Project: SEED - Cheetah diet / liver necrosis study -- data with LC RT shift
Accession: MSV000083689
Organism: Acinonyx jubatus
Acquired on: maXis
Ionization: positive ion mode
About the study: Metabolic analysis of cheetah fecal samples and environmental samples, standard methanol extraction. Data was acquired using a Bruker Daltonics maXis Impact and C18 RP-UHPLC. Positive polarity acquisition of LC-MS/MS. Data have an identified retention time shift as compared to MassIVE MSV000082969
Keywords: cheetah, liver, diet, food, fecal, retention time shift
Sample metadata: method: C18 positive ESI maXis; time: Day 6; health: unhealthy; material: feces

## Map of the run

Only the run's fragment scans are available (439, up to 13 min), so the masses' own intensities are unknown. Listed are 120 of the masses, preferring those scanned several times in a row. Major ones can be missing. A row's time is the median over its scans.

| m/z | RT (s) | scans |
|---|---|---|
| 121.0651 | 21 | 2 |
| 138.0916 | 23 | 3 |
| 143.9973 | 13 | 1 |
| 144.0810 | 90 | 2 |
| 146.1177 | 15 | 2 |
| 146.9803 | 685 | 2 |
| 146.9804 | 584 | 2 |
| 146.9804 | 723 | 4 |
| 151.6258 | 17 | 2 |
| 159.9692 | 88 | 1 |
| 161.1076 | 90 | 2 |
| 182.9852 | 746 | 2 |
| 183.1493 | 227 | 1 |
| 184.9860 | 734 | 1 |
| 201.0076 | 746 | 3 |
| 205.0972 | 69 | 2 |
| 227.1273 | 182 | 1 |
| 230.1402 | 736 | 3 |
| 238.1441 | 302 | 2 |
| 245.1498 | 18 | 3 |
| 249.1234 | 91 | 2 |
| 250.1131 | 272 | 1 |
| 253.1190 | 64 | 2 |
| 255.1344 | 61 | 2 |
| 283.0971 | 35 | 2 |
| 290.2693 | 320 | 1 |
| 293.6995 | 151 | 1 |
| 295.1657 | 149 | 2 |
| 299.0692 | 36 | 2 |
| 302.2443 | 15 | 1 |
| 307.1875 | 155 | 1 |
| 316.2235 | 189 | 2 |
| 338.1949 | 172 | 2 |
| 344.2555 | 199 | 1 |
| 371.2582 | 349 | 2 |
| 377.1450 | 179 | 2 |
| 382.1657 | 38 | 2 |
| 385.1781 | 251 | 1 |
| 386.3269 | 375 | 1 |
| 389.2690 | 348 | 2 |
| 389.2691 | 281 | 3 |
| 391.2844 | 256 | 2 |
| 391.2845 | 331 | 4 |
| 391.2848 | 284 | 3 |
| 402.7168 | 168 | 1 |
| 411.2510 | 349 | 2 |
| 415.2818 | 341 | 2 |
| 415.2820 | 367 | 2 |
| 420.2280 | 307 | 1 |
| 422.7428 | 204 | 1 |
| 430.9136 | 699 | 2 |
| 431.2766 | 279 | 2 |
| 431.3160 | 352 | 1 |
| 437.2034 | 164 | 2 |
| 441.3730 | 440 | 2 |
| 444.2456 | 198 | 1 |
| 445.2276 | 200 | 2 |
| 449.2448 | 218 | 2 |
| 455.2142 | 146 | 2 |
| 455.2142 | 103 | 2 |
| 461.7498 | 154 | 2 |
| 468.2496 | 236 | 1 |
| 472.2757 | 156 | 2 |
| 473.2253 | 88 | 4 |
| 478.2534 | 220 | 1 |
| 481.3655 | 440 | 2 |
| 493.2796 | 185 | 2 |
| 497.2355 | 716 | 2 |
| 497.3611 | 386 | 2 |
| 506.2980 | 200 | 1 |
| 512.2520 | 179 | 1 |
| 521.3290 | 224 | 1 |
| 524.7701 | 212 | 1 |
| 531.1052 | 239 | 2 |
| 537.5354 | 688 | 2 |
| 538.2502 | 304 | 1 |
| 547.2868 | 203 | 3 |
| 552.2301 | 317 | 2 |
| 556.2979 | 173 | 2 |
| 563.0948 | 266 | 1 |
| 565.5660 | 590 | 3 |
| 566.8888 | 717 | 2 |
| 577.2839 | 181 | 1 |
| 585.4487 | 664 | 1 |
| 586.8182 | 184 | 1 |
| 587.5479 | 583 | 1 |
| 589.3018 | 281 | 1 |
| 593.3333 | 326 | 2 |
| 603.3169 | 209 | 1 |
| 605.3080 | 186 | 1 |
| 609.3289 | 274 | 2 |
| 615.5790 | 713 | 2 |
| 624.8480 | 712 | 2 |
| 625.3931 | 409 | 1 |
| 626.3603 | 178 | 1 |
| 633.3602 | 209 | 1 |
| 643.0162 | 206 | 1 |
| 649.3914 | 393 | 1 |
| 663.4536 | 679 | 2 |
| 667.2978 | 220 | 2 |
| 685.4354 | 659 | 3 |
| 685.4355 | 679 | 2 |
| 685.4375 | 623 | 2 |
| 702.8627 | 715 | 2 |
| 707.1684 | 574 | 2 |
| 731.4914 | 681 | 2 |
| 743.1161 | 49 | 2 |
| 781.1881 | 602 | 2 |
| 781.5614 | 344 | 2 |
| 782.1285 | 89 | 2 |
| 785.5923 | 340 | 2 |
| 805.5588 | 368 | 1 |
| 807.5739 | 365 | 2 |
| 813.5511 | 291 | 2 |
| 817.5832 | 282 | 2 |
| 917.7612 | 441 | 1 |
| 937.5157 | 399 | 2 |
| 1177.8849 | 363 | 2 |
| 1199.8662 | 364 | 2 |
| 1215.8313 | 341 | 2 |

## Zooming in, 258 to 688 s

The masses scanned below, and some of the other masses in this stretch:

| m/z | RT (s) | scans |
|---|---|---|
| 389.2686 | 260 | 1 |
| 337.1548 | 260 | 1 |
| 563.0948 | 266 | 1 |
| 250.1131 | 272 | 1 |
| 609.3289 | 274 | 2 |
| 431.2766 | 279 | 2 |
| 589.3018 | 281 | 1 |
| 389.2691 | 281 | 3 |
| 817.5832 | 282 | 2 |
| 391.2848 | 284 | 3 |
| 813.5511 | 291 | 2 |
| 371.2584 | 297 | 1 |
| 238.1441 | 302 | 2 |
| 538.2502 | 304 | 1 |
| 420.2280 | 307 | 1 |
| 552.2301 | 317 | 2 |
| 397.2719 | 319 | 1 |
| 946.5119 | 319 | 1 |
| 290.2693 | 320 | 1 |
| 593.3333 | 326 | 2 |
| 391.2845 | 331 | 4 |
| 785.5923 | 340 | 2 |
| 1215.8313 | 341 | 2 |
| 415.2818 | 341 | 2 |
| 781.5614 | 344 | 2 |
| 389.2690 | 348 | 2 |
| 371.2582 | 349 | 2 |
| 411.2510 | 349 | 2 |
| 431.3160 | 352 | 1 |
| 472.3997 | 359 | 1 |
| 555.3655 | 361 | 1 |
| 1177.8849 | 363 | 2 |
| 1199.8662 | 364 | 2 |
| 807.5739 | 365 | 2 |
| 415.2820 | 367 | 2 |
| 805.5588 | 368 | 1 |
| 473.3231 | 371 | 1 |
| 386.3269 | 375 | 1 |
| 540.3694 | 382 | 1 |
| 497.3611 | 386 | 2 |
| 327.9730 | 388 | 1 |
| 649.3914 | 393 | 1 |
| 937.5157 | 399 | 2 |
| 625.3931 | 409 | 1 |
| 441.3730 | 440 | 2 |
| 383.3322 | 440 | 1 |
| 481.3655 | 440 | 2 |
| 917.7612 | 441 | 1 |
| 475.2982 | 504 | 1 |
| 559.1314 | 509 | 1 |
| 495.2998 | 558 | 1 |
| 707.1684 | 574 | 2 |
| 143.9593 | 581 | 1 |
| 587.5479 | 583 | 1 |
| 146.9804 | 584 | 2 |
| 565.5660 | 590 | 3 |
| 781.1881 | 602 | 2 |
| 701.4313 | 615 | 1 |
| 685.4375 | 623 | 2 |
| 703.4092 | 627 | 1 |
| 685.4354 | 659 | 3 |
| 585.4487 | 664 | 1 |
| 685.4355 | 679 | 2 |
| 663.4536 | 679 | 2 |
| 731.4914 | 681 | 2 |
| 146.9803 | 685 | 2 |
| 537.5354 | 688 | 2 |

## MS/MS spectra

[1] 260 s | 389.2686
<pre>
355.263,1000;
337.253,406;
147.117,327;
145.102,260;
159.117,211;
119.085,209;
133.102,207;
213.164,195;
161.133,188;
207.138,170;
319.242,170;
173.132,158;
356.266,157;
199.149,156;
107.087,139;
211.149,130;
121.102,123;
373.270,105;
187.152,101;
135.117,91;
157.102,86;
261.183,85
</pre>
Composition C24H37O4+; not identified further. Estimated probability 1.00.
Peak formulas, by exact mass: m/z 213.164 C16H21+; m/z 211.149 C16H19+; m/z 207.138 C13H19O2+; m/z 199.149 C15H19+; m/z 173.132 C13H17+; m/z 161.133 C12H17+; m/z 159.117 C12H15+; m/z 157.102 C12H13+; m/z 147.117 C11H15+; m/z 145.102 C11H13+; m/z 135.117 C10H15+; m/z 133.102 C10H13+; m/z 121.102 C9H13+; m/z 119.085 C9H11+; m/z 107.087 C8H11+

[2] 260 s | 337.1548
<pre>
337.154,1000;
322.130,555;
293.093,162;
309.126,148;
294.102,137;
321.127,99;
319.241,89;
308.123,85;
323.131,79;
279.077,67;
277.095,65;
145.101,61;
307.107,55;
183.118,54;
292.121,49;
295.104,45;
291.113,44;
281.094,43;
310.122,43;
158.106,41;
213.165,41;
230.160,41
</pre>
Ion C20H21N2O3+, likely [M+H]+ of C20H20N2O3; structure open. Estimated probability 0.73.
Peak formulas, by exact mass: m/z 337.154 C20H21N2O3+ precursor; m/z 322.130 C19H18N2O3+•; m/z 307.107 C18H15N2O3+; m/z 293.093 C17H13N2O3+; m/z 291.113 C18H15N2O2+; m/z 279.077 C16H11N2O3+; m/z 183.118 C14H15+; m/z 145.101 C11H13+

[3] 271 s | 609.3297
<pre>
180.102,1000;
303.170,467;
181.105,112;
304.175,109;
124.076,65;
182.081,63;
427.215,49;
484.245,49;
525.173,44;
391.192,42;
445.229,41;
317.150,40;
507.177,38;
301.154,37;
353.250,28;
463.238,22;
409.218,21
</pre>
Ion C33H45N4O7+, likely [M+H]+ of C33H44N4O7; structure open. Estimated probability 0.85. Likely class: Tetrapyrroles and derivatives.
Peak formulas, by exact mass: m/z 484.245 C26H34N3O6+; m/z 445.229 C31H29N2O+; m/z 391.192 C25H27O4+; m/z 317.150 C17H21N2O4+; m/z 303.170 C17H23N2O3+; m/z 182.081 C9H12NO3+; m/z 180.102 C10H14NO2+; m/z 124.076 C7H10NO+

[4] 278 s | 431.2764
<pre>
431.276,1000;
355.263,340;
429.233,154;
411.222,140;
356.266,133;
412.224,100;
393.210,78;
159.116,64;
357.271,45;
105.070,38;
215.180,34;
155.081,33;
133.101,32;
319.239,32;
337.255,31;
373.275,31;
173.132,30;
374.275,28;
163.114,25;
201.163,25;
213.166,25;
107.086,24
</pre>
Composition C24H40NaO5+; not identified further.

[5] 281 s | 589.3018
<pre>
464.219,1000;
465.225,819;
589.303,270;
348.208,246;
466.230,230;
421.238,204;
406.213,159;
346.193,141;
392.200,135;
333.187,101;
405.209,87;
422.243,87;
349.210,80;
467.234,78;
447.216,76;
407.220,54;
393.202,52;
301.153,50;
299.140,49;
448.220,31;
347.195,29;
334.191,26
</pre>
Ion C33H41N4O6+, likely [M+H]+ of C33H40N4O6; structure open. Estimated probability 0.87.
Peak formulas, by exact mass: m/z 589.303 C33H41N4O6+ precursor; m/z 465.225 C26H31N3O5+•; m/z 464.219 C26H30N3O5+; m/z 407.220 C21H31N2O6+; m/z 406.213 C24H28N3O3+; m/z 348.208 C22H26N3O+; m/z 346.193 C22H24N3O+; m/z 333.187 C23H25O2+; m/z 299.140 C17H19N2O3+
Ranked candidates for C33H40N4O6 [M+H]+: CC=C1C(=CC2=NC(=Cc3[nH]c(CC4NC(=O)C(CC)=C4C)c(C)c3CCC(=O)O)C(CCC(=O)O)=C2C)NC(=O)C1C (in silico) 0.13; none of these 0.87

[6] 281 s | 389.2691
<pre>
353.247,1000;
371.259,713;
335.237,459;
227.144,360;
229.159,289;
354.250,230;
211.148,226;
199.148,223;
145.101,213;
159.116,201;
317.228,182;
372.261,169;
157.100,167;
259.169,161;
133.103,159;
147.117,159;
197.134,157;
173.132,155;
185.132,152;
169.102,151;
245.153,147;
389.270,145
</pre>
[M+H-H2O]+ of C24H38O5; a weak lead is 3-Dehydrocholic acid, CC(CCC(=O)O)C1CCC2C3C(O)CC4CC(=O)CCC4(C)C3CC(O)C12C or something close to it. Estimated probability 0.56.
Peak formulas, by exact mass: m/z 389.270 C24H37O4+ precursor; m/z 371.259 C24H35O3+; m/z 353.247 C24H33O2+; m/z 335.237 C24H31O+; m/z 317.228 C24H29+; m/z 259.169 C17H23O2+; m/z 245.153 C16H21O2+; m/z 229.159 C16H21O+; m/z 227.144 C16H19O+; m/z 211.148 C16H19+; m/z 199.148 C15H19+; m/z 185.132 C14H17+; m/z 173.132 C13H17+; m/z 169.102 C13H13+; m/z 147.117 C11H15+; m/z 145.101 C11H13+
Ranked candidates: 3-Dehydrocholic acid, CC(CCC(=O)O)C1CCC2C3C(O)CC4CC(=O)CCC4(C)C3CC(O)C12C as [M+H-H2O]+ 0.29; 3,12-Diketocholanic acid, CC(CCC(=O)O)C1CCC2C3CCC4CC(=O)CCC4(C)C3CC(=O)C12C as [M+H]+ 0.13; none of these 0.58

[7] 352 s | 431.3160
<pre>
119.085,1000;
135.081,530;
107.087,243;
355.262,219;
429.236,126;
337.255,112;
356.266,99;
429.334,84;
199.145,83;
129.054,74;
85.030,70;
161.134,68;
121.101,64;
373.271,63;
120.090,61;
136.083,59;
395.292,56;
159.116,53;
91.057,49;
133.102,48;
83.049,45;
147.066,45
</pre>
Composition C27H43O4+; not identified further. A better scan would help confirm this. Estimated probability 0.97.
Peak formulas, by exact mass: m/z 147.066 C6H11O4+; m/z 135.081 C9H11O+; m/z 129.054 C6H9O3+; m/z 121.101 C9H13+; m/z 119.085 C9H11+; m/z 83.049 C5H7O+

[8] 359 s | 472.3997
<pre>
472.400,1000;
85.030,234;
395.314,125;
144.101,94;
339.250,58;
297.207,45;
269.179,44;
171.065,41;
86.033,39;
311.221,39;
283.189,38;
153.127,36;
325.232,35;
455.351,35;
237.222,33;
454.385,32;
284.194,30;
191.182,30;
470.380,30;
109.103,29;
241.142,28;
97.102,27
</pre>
Tentative composition C27H54NO5+. A better scan would help confirm this.

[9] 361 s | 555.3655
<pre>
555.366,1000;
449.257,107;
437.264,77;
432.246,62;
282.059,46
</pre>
Tentative composition C32H52NaO6+. A better scan would help confirm this.

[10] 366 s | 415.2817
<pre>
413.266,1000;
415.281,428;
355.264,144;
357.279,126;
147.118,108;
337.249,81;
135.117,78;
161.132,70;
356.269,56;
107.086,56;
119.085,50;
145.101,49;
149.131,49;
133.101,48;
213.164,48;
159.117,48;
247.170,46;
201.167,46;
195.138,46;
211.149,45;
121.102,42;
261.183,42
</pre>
Composition C24H40NaO4+; not identified further. May be an in-source fragment.

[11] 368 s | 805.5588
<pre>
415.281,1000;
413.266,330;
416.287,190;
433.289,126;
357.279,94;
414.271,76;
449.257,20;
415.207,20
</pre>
Tentative composition C48H78NaO8+. Estimated probability 0.64.
Peak formulas, by exact mass: m/z 415.281 C24H40NaO4+; m/z 413.266 C24H38NaO4+; m/z 357.279 C24H37O2+
Ranked candidates for C48H78O8 [M+Na]+: CC(CCC(=O)OC1CCC2(C)C(C1)CC(O)C1C2CC(O)C2(C)C(C(C)CCC(=O)O)CCC12)C1CCC2C3CCC4CC(O)CCC4(C)C3CC(O)C12C 0.13; CC(CCC(=O)OC1CCC2(C)C(C1)CC(O)C1C2CC(O)C2(C)C(C(C)CCC(=O)O)CCC12)C1CCC2C3C(O)CC4CC(O)CCC4(C)C3CCC12C 0.11; none of these 0.76

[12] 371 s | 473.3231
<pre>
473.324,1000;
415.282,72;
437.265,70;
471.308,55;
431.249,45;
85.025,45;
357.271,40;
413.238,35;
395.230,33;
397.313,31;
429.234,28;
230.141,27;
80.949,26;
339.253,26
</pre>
Tentative composition C27H46NaO5+.

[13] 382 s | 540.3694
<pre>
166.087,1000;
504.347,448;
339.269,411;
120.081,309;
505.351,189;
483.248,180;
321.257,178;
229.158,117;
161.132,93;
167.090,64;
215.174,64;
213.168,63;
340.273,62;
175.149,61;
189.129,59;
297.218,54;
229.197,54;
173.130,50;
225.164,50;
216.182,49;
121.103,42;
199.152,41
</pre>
[M+H]+ of C33H49NO5, probably Phe-DCA, CC(CCC(=O)NC(Cc1ccccc1)C(=O)O)C1CCC2C3CCC4CC(O)CCC4(C)C3CC(O)C12C. Estimated probability 0.71.
Peak formulas, by exact mass: m/z 504.347 C33H46NO3+; m/z 339.269 C24H35O+; m/z 321.257 C24H33+; m/z 229.158 C16H21O+; m/z 225.164 C17H21+; m/z 189.129 C13H17O+; m/z 175.149 C13H19+; m/z 166.087 C9H12NO2+ from *NC(Cc1ccccc1)C(=O)O; m/z 161.132 C12H17+; m/z 120.081 C8H10N+ phenylalanine immonium
Ranked candidates for C33H49NO5 [M+H]+: Phe-DCA, CC(CCC(=O)NC(Cc1ccccc1)C(=O)O)C1CCC2C3CCC4CC(O)CCC4(C)C3CC(O)C12C 0.71; Phenylalanine conjugated chenodeoxycholic acid, CC(CCC(=O)NC(Cc1ccccc1)C(=O)O)C1CCC2C3C(O)CC4CC(O)CCC4(C)C3CCC12C 0.04; none of these 0.25

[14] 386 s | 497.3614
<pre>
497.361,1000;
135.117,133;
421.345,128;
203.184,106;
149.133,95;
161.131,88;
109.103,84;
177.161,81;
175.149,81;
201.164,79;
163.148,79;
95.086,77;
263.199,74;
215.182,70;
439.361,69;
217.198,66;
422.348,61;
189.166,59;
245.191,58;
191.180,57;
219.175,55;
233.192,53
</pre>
Tentative composition C32H49O4+. A better scan would help confirm this.

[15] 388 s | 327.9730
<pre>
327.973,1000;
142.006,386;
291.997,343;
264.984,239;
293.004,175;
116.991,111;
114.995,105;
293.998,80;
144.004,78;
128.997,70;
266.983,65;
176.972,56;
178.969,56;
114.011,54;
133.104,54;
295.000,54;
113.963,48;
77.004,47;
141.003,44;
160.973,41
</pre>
Ion C9H6Cl2F6NO+, likely [M+H]+ of C9H5Cl2F6NO; structure open. Estimated probability 0.87.
Peak formulas, by exact mass: m/z 327.973 C9H6Cl2F6NO+ precursor; m/z 293.004 C9H6ClF6NO+•; m/z 291.997 C9H5ClF6NO+; m/z 176.972 C7HClF3+; m/z 142.006 C6H5ClNO+; m/z 114.995 C5H4ClO+
Ranked candidates for C9H5Cl2F6NO [M+H]+: 2,5-dichloro-4-(1,1,2,3,3,3-hexafluoropropoxy)aniline, Nc1cc(Cl)c(OC(F)(F)C(F)C(F)(F)F)cc1Cl 0.48; Nc1c(Cl)cc(OC(F)(F)C(F)C(F)(F)F)cc1Cl (in silico) 0.03; none of these 0.49

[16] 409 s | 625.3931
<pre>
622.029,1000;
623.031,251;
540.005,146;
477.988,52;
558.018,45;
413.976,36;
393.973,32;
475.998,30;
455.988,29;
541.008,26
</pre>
Tentative composition C34H57O10+. The call may need more than this one scan. Much of the strong signal is not assigned to this ion.

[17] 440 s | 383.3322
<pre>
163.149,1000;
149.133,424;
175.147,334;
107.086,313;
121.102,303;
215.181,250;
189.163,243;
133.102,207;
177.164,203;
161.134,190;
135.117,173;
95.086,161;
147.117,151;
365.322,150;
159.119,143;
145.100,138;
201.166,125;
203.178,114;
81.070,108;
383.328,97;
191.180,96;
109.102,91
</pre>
Ion C27H43O+, likely [M+H]+ of C27H42O; structure open. Estimated probability 0.79. Likely class: Steroids and steroid derivatives.
Peak formulas, by exact mass: m/z 383.328 C27H43O+ precursor; m/z 365.322 C27H41+; m/z 191.180 C14H23+; m/z 189.163 C14H21+; m/z 177.164 C13H21+; m/z 163.149 C12H19+; m/z 161.134 C12H17+; m/z 149.133 C11H17+; m/z 147.117 C11H15+; m/z 135.117 C10H15+; m/z 133.102 C10H13+; m/z 121.102 C9H13+; m/z 107.086 C8H11+; m/z 95.086 C7H11+; m/z 81.070 C6H9+

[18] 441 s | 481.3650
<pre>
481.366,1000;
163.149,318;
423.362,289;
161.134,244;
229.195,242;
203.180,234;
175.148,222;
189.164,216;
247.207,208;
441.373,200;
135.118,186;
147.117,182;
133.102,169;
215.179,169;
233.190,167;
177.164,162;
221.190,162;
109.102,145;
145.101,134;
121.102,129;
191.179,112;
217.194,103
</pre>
Ion C30H50NaO3+, likely [M+Na]+ of C30H50O3; structure open. Estimated probability 0.86.
Peak formulas, by exact mass: m/z 481.366 C30H50NaO3+ precursor; m/z 423.362 C30H47O+; m/z 247.207 C17H27O+; m/z 233.190 C16H25O+; m/z 229.195 C17H25+; m/z 221.190 C15H25O+; m/z 215.179 C16H23+; m/z 203.180 C15H23+; m/z 191.179 C14H23+; m/z 189.164 C14H21+; m/z 177.164 C13H21+; m/z 175.148 C13H19+; m/z 163.149 C12H19+; m/z 147.117 C11H15+; m/z 145.101 C11H13+; m/z 135.118 C10H15+; m/z 121.102 C9H13+; m/z 109.102 C8H13+

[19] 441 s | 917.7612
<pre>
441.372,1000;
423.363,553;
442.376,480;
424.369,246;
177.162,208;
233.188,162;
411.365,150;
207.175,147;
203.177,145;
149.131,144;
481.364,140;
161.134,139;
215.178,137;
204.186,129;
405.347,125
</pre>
Comes out with scan 18, and the two masses fit one molecule, C30H50O3, as [M+Na]+ there and [2M+H]+ here. So this ion is probably C60H101O6+.

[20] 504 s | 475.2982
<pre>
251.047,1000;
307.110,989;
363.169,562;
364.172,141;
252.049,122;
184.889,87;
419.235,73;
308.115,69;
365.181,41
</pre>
Ion C28H44O4P+, likely [M+H]+ of C28H43O4P; structure open. Estimated probability 0.90.
Peak formulas, by exact mass: m/z 419.235 C24H36O4P+; m/z 307.110 C16H20O4P+; m/z 251.047 C12H12O4P+

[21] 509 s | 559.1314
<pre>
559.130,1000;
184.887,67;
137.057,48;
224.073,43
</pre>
Tentative composition C25H27N4O7S2+. A better scan would help confirm this.

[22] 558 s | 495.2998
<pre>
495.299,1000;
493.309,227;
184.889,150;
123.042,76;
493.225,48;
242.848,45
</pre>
Tentative composition C33H39N2O2+. A better scan would help confirm this.

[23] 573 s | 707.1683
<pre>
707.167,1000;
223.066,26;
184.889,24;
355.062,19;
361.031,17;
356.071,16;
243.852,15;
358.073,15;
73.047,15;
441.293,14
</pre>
Reads as siloxane background ion. A better scan would help confirm this. Estimated probability 0.93.

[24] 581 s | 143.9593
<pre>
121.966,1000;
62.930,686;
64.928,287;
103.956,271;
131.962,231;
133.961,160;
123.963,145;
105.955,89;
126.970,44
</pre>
Reads as inorganic or metal-containing ion. Estimated probability 0.80.

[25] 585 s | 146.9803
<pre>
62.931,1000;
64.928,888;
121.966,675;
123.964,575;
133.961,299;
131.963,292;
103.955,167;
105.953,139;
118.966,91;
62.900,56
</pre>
Reads as inorganic or metal-containing ion. Estimated probability 0.80.

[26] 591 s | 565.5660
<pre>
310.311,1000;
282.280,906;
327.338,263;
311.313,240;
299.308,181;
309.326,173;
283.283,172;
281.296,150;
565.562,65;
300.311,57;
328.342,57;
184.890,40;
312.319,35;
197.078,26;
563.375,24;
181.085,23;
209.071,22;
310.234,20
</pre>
Likely N-[2-(hexadecanoylamino)ethyl]octadecanamide, CCCCCCCCCCCCCCCCCC(=O)NCCNC(=O)CCCCCCCCCCCCCCC or a close isomer (C36H72N2O2, [M+H]+). Estimated probability 0.73.
Peak formulas, by exact mass: m/z 565.562 C36H73N2O2+ precursor; m/z 327.338 C20H43N2O+; m/z 310.311 C20H40NO+; m/z 309.326 C20H41N2+; m/z 282.280 C18H36NO+; m/z 281.296 C18H37N2+

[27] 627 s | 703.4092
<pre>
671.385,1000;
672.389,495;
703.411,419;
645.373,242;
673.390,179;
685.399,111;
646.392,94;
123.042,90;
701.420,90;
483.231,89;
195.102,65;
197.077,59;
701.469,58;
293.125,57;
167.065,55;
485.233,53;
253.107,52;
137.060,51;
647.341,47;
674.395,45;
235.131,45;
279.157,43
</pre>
Mass differences fit H2O to 685.399, CH4O to 671.385. Formula: undetermined. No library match.

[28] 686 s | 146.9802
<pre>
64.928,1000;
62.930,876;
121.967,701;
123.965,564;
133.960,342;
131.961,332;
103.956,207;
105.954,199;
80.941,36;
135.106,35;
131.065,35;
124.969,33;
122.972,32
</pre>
Reads as inorganic or metal-containing ion. Estimated probability 0.80.

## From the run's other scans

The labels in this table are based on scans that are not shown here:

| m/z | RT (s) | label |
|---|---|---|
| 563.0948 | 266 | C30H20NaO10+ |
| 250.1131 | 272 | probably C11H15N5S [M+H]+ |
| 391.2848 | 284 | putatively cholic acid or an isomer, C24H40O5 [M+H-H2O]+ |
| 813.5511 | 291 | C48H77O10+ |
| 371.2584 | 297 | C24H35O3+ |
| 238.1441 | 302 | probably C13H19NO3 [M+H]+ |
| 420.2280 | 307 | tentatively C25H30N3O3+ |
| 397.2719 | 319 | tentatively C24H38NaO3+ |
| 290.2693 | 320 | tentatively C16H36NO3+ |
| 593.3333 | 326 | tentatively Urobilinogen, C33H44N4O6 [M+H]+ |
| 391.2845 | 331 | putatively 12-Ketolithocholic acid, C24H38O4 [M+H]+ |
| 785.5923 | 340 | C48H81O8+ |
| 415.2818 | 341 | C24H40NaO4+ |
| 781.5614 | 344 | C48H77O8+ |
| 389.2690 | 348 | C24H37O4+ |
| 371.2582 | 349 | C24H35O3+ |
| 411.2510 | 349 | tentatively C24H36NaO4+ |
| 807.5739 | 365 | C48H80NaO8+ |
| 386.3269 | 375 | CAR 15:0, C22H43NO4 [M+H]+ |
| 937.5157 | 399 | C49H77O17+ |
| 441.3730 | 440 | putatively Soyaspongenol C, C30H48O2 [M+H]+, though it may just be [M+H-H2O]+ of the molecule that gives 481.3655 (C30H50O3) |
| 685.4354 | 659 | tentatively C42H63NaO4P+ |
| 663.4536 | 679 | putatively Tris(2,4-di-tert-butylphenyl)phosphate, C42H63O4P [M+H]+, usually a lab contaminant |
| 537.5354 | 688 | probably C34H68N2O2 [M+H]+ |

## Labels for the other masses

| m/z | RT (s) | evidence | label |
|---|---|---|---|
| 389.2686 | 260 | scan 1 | C24H37O4+ |
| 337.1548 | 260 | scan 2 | probably C20H20N2O3 [M+H]+ |
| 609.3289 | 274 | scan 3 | probably C33H44N4O7 [M+H]+ |
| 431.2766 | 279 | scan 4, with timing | probably [M+Na]+ of the molecule that gives 391.2848 (putatively cholic acid or an isomer) |
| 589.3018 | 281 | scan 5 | probably C33H40N4O6 [M+H]+ |
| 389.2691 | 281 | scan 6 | tentatively 3-Dehydrocholic acid or an isomer, C24H38O5 [M+H-H2O]+ |
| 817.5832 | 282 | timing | probably [2M+H]+ of the molecule that gives 391.2848 (putatively cholic acid or an isomer) |
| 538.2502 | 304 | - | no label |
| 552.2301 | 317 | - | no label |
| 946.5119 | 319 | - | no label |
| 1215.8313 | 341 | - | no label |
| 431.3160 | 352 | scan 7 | probably C27H43O4+ |
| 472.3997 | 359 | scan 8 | tentatively C27H54NO5+ |
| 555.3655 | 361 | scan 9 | tentatively C32H52NaO6+ |
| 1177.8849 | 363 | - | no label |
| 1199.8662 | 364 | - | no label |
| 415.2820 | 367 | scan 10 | probably C24H40NaO4+ |
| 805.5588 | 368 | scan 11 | tentatively C48H78NaO8+ |
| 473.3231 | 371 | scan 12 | tentatively C27H46NaO5+ |
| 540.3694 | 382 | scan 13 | likely Phe-DCA, C33H49NO5 [M+H]+ |
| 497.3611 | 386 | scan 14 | tentatively C32H49O4+ |
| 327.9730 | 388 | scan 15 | probably C9H5Cl2F6NO [M+H]+ |
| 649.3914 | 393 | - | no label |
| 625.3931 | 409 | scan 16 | tentatively C34H57O10+ (the spectrum may be mixed) |
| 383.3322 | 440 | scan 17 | probably C27H42O [M+H]+ |
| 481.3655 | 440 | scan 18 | probably C30H50O3 [M+Na]+ |
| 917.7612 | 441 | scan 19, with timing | probably [2M+H]+ of the molecule that gives 481.3655 (C30H50O3) |
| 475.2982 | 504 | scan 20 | probably C28H43O4P [M+H]+ |
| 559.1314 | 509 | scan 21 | tentatively C25H27N4O7S2+ |
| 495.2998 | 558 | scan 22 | tentatively C33H39N2O2+ |
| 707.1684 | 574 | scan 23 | probably a siloxane background ion |
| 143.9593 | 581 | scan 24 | probably an inorganic or metal-containing ion |
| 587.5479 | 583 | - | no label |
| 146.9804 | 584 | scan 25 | probably an inorganic or metal-containing ion |
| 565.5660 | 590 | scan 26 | likely N-[2-(hexadecanoylamino)ethyl]octadecanamide or an isomer, C36H72N2O2 [M+H]+, usually a lab contaminant |
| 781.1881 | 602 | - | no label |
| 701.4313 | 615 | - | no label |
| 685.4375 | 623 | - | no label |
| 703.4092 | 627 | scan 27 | no label |
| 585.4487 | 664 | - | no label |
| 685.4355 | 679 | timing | probably [M+Na]+ of the molecule that gives 663.4536 (putatively Tris(2,4-di-tert-butylphenyl)phosphate), usually a lab contaminant |
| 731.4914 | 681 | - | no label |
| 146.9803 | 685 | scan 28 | probably an inorganic or metal-containing ion |

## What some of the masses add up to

- At 284 s, 3 masses probably come from one molecule, putatively cholic acid or an isomer (C24H40O5): 391.2848 [M+H-H2O]+, 431.2766 [M+Na]+ and 817.5832 [2M+H]+.
- At 440 s, 2 masses probably come from one molecule, C30H50O3: 481.3655 [M+Na]+ and 917.7612 [2M+H]+.
- At 679 s, 2 masses probably come from one molecule, putatively Tris(2,4-di-tert-butylphenyl)phosphate (C42H63O4P), usually a lab contaminant: 663.4536 [M+H]+ and 685.4355 [M+Na]+.